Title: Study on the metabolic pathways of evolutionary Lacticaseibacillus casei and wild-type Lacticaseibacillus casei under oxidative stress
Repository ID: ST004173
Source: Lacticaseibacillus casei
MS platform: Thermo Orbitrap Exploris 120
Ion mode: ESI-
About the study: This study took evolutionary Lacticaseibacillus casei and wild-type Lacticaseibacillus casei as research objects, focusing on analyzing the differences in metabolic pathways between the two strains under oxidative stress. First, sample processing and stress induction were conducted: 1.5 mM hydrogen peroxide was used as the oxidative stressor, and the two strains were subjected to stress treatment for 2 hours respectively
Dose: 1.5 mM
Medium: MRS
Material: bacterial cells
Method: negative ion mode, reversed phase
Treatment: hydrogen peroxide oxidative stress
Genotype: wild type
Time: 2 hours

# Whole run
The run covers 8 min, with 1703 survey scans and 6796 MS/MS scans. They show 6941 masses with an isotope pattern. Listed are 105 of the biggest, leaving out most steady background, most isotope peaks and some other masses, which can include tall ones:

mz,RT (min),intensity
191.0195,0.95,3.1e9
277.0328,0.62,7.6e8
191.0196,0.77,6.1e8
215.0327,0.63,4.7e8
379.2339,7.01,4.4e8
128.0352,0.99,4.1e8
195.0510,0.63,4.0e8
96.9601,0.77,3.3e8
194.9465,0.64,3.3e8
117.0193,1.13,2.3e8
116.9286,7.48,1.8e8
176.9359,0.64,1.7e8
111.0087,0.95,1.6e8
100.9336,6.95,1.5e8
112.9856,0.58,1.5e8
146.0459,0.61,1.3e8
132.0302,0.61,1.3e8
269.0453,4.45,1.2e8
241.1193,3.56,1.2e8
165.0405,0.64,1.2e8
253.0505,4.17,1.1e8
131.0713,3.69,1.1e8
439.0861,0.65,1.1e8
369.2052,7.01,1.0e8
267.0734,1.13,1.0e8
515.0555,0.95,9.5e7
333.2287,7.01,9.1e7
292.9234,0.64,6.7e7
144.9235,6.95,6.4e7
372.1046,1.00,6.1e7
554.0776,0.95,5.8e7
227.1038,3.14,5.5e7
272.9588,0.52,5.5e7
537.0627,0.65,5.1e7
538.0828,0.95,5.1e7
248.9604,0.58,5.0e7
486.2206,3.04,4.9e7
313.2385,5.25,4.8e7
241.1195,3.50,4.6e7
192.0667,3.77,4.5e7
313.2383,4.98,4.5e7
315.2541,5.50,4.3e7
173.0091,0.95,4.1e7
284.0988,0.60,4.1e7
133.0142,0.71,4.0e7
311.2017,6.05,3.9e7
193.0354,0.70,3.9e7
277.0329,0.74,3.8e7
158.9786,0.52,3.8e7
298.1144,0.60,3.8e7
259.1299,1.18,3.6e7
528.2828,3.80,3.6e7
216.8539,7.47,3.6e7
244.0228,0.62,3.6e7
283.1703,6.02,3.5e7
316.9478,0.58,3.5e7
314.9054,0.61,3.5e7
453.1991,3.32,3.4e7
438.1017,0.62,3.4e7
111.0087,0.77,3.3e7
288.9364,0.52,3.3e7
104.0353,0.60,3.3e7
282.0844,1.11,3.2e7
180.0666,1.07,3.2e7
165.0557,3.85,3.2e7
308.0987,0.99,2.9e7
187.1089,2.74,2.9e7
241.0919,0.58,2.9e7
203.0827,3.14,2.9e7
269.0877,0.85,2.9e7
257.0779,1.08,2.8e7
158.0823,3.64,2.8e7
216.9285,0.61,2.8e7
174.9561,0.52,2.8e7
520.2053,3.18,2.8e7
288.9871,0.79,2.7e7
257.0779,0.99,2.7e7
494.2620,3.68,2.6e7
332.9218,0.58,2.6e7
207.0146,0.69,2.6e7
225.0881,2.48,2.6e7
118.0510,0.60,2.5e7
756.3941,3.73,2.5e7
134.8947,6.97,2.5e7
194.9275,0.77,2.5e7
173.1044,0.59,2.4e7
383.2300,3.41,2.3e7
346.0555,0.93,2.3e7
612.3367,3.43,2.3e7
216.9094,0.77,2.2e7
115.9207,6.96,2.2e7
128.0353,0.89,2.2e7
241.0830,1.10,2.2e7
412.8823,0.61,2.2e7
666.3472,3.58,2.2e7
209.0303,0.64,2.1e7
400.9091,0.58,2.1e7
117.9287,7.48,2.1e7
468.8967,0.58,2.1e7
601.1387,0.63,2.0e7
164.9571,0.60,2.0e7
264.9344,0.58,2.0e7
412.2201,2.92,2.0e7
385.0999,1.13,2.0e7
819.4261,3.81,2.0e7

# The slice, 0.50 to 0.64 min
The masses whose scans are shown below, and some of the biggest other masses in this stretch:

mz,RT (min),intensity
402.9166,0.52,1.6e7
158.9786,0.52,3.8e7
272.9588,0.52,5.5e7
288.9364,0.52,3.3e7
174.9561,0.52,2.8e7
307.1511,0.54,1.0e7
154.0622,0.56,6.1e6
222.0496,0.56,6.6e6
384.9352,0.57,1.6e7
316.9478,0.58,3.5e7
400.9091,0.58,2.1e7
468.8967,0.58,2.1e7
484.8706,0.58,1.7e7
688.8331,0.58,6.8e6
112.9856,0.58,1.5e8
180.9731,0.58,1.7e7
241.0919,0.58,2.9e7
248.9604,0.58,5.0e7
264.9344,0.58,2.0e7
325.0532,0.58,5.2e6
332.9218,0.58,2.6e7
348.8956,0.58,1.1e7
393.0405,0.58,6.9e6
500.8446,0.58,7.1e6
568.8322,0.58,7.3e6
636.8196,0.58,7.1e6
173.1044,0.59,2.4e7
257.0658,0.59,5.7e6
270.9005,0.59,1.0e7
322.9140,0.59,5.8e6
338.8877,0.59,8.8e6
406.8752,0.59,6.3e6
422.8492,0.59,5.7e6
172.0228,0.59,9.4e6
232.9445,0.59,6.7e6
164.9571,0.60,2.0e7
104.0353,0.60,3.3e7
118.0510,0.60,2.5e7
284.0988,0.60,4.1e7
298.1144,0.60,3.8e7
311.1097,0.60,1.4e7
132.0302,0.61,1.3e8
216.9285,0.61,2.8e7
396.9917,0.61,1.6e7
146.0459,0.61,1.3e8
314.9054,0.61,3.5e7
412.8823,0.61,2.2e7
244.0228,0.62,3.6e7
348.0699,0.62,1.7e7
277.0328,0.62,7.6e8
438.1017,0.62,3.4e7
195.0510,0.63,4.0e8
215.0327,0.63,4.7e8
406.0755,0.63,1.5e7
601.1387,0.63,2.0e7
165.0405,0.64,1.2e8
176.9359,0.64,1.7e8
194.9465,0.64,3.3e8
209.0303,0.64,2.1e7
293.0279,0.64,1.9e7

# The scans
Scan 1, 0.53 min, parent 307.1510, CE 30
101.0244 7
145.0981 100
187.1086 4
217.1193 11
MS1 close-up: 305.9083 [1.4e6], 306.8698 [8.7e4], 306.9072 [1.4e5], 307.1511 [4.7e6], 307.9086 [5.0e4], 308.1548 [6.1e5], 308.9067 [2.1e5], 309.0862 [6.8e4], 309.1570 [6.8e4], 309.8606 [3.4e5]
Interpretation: The ion is C12H23N2O7-.
Peak assignments: 101.0244 = C4H5O3-; 145.0981 = C6H13N2O2-; 217.1193 = C9H17N2O4- (loss of C3H6O3)

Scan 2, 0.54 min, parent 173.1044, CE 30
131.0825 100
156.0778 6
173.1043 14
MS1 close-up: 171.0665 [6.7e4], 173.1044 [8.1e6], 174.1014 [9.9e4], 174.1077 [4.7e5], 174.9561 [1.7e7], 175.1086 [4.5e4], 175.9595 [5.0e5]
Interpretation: [M-H]- of C6H14N4O2: Arginine, NC(N)=NCCCC(N)C(=O)O. Class: Carboxylic acids and derivatives.
Chance of each structure for C6H14N4O2 [M-H]-: Arginine, NC(N)=NCCCC(N)C(=O)O 0.92; none of these 0.08
Peak assignments: 131.0825 = C5H11N2O2- (loss of CH2N2); 156.0778 = C6H10N3O2- (loss of NH3); 173.1043 = C6H13N4O2- precursor

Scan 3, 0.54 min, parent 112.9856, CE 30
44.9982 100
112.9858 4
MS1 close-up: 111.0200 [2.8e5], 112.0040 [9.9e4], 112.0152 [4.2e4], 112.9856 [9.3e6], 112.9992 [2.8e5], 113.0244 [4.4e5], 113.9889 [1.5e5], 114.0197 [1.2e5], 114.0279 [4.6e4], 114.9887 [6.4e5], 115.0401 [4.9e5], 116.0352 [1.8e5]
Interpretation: The ion is C2H2NaO4-. This ion alone may not settle the call.
Peak assignments: 44.9982 = CHO2- (loss of CHNaO2); 112.9858 = C2H2NaO4- precursor

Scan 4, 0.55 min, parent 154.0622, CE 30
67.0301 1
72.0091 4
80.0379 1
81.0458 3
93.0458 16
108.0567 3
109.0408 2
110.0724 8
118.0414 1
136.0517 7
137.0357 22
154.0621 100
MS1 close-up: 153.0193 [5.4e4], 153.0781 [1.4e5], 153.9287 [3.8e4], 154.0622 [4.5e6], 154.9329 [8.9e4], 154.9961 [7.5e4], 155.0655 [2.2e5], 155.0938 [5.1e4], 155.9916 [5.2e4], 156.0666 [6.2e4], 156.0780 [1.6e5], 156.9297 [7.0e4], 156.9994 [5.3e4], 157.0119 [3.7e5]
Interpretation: Putatively histidine (C6H9N3O2, [M-H]-): NC(Cc1cnc[nH]1)C(=O)O Stereochemistry is not determined.
Peak assignments: 67.0301 = C3H3N2- (loss of C3H5NO2); 72.0091 = C2H2NO2- (loss of C4H6N2); 81.0458 = C4H5N2- (loss of C2H3NO2); 93.0458 = C5H5N2- (loss of CH3NO2); 108.0567 = C5H6N3- (loss of CH2O2); 109.0408 = C5H5N2O- (loss of CH3NO); 110.0724 = C5H8N3- (loss of CO2); 136.0517 = C6H6N3O- (loss of H2O); 137.0357 = C6H5N2O2- (loss of NH3); 154.0621 = C6H8N3O2- precursor

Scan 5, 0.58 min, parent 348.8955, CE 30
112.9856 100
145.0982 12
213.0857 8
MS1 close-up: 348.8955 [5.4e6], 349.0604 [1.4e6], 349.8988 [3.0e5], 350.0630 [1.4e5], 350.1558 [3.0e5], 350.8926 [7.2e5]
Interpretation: Likely salt cluster ion: C5H3O8F3NaK2-.

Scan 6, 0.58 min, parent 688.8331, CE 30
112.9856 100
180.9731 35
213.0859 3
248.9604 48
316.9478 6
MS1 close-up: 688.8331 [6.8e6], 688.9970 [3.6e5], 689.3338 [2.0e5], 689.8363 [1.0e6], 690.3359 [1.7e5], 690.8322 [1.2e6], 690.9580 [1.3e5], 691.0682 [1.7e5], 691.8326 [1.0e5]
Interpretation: Likely inorganic or metal-containing ion.

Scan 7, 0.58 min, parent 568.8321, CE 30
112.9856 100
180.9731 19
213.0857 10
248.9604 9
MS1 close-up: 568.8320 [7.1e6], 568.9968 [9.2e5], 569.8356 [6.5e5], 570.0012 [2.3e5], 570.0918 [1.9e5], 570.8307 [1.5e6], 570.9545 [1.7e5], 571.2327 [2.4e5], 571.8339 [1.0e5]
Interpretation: Likely inorganic or metal-containing ion.

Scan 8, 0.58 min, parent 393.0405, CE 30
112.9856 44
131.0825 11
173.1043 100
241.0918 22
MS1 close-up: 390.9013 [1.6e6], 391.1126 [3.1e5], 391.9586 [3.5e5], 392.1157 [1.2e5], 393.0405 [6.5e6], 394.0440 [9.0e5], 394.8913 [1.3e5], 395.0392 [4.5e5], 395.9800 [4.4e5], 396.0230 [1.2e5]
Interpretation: By mass alone: 173.1043 C6H13N4O2-, 131.0825 C5H11N2O2-.

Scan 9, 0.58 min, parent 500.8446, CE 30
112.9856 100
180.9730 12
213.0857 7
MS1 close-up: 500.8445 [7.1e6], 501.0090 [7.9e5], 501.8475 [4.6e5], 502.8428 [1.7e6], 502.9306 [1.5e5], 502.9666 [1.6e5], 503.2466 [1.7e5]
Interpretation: Likely inorganic or metal-containing ion.

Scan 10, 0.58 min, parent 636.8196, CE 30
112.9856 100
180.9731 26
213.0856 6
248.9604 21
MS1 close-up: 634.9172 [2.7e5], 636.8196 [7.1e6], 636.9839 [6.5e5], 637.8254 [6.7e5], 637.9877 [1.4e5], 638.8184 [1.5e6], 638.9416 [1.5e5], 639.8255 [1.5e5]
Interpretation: Likely inorganic or metal-containing ion.

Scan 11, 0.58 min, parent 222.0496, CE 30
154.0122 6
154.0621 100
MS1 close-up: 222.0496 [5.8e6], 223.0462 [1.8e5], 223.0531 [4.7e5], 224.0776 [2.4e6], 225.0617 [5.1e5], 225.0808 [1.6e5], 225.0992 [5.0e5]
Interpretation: Appears at about the same time as scan 4, and the two masses fit one molecule, C6H9N3O2, as [M-H]- there and [M-H+HCOONa]- here. Tentatively histidine, NC(Cc1c[nH]cn1)C(=O)O (C6H9N3O2, [M-H+HCOONa]-). This ion alone may not settle the call.
Peak assignments: 154.0122 = C4H5NNaO4- (loss of C3H4N2); 154.0621 = C6H8N3O2- (loss of CHNaO2)

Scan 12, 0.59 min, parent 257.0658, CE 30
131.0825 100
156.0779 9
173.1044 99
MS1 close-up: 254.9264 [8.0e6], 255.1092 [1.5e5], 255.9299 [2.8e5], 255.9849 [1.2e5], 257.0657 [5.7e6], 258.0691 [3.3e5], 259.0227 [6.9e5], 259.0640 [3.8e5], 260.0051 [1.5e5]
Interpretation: By mass alone: 173.1044 C6H13N4O2-.

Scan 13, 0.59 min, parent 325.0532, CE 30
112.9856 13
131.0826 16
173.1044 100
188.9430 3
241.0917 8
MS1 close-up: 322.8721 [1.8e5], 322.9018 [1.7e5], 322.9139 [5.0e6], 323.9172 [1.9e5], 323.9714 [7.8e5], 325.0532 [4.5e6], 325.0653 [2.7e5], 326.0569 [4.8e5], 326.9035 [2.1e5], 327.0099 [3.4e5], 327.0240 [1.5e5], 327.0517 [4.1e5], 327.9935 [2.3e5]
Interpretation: Tentative formulas, best first: C13H14ClN4O2S- 0.20.

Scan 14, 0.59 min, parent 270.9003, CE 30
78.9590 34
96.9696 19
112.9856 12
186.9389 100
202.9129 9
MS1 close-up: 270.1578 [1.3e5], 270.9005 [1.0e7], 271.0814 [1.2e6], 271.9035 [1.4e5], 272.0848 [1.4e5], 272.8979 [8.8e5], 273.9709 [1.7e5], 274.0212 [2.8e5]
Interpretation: Likely inorganic or metal-containing ion.

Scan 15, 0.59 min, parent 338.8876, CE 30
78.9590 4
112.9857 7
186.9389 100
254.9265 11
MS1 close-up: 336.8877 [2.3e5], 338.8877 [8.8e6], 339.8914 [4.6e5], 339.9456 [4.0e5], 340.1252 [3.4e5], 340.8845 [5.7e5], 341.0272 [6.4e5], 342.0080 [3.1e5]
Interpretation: Likely inorganic or metal-containing ion.

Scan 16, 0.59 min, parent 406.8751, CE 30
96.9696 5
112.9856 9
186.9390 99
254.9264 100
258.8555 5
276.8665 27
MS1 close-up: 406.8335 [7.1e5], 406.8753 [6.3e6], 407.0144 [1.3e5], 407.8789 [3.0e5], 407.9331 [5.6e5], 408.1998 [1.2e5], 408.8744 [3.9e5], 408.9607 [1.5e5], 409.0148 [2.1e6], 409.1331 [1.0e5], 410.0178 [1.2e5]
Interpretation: Likely inorganic or metal-containing ion.

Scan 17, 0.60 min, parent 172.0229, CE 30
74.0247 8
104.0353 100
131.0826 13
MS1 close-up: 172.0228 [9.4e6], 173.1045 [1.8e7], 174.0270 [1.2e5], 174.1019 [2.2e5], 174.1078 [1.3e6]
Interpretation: Likely SERINE, NC(CO)C(=O)O (C3H7NO3, [M-H+HCOONa]-). Class: Carboxylic acids and derivatives. This ion alone may not settle the call.
Peak assignments: 74.0247 = C2H4NO2- glycinate; 104.0353 = C3H6NO3- (loss of CHNaO2)

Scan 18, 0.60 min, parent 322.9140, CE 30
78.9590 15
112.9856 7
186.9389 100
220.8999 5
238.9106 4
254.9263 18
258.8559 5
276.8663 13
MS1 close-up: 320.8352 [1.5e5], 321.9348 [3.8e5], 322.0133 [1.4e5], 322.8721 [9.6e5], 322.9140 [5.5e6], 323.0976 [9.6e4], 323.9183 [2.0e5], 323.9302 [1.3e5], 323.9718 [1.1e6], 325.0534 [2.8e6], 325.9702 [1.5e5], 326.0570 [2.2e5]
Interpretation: Likely inorganic or metal-containing ion.

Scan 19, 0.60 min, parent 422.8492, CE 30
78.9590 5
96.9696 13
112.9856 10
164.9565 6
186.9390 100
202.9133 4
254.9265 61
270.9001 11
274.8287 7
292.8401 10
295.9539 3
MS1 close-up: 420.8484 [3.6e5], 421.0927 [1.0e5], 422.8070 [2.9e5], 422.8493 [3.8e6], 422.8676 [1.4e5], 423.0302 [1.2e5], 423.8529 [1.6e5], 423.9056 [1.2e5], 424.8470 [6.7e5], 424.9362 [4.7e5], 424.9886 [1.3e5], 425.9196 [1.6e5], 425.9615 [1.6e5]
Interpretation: Likely inorganic or metal-containing ion.

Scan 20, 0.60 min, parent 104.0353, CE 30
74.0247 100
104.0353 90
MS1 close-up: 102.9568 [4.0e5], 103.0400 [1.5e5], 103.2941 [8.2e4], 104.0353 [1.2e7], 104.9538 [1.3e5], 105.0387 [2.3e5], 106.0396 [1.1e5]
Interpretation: Elutes with scan 17, and together they fit one molecule, C3H7NO3, as [M-H+HCOONa]- there and [M-H]- here. [M-H]- of C3H7NO3: SERINE, NC(CO)C(=O)O. Class: Carboxylic acids and derivatives.
Chance of each structure for C3H7NO3 [M-H]-: SERINE, NC(CO)C(=O)O 0.91; none of these 0.09
Peak assignments: 74.0247 = C2H4NO2- glycinate; 104.0353 = C3H6NO3- precursor

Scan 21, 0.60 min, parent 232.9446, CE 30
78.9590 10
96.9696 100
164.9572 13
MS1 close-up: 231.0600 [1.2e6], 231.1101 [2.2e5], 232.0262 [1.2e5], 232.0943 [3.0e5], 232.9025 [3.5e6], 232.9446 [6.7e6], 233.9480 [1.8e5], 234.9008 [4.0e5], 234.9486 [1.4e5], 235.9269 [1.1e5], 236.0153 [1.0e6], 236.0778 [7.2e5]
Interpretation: Likely inorganic or metal-containing ion.

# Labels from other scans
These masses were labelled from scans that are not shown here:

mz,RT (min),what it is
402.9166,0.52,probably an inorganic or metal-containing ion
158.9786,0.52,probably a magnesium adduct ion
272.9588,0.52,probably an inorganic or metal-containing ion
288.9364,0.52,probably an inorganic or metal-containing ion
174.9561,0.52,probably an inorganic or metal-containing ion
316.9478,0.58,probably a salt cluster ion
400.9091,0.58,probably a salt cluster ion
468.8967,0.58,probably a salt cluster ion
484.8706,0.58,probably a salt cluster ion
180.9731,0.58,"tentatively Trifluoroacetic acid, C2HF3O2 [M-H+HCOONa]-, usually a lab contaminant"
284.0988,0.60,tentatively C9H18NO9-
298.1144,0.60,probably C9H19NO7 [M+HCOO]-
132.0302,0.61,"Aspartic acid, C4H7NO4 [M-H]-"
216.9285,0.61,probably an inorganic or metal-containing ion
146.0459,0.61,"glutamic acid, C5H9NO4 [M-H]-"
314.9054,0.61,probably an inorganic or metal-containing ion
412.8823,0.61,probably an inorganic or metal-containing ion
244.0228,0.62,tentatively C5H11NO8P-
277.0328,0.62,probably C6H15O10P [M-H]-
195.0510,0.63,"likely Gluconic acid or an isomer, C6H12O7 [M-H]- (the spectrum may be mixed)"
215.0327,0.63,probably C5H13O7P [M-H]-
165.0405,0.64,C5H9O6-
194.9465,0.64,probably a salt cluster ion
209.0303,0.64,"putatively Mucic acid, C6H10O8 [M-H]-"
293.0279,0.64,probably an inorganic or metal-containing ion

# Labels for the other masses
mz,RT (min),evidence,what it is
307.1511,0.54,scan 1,C12H23N2O7-
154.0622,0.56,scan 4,"putatively histidine, C6H9N3O2 [M-H]-"
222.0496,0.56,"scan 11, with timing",probably [M-H+HCOONa]- of the molecule that gives 154.0622 (putatively histidine)
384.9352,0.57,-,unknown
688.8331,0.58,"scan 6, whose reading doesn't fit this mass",unknown
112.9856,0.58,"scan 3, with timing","probably C2H2NaO4-, though it may just be [M-H]- of the molecule that gives 180.9731 (tentatively Trifluoroacetic acid), usually a lab contaminant"
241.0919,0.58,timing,probably [M-H+HCOONa]- of the molecule that gives 173.1044 (Arginine)
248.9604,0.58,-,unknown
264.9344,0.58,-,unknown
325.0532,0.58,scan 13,unknown
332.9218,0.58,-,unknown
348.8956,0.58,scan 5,probably a salt cluster ion
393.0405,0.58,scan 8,unknown
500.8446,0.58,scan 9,probably an inorganic or metal-containing ion
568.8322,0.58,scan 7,probably an inorganic or metal-containing ion
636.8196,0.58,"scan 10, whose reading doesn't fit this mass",unknown
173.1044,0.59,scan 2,"Arginine, C6H14N4O2 [M-H]-"
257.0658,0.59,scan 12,unknown
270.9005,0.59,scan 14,probably an inorganic or metal-containing ion
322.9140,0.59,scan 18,probably an inorganic or metal-containing ion
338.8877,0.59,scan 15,probably an inorganic or metal-containing ion
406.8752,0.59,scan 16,probably an inorganic or metal-containing ion
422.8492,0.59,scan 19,probably an inorganic or metal-containing ion
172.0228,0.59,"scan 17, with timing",probably [M-H+HCOONa]- of the molecule that gives 104.0353 (SERINE)
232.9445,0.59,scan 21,probably an inorganic or metal-containing ion
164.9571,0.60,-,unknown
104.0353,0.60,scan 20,"SERINE, C3H7NO3 [M-H]-"
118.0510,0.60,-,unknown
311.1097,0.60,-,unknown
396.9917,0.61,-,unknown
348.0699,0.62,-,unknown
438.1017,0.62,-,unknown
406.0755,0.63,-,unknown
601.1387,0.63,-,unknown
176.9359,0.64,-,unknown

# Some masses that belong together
- At 0.56 min, 2 masses probably come from one molecule, putatively histidine (C6H9N3O2): 154.0622 [M-H]- and 222.0496 [M-H+HCOONa]-.
- At 0.59 min, 2 masses probably come from one molecule, Arginine (C6H14N4O2): 173.1044 [M-H]- and 241.0919 [M-H+HCOONa]-.
- At 0.60 min, 2 masses probably come from one molecule, SERINE (C3H7NO3): 104.0353 [M-H]- and 172.0228 [M-H+HCOONa]-.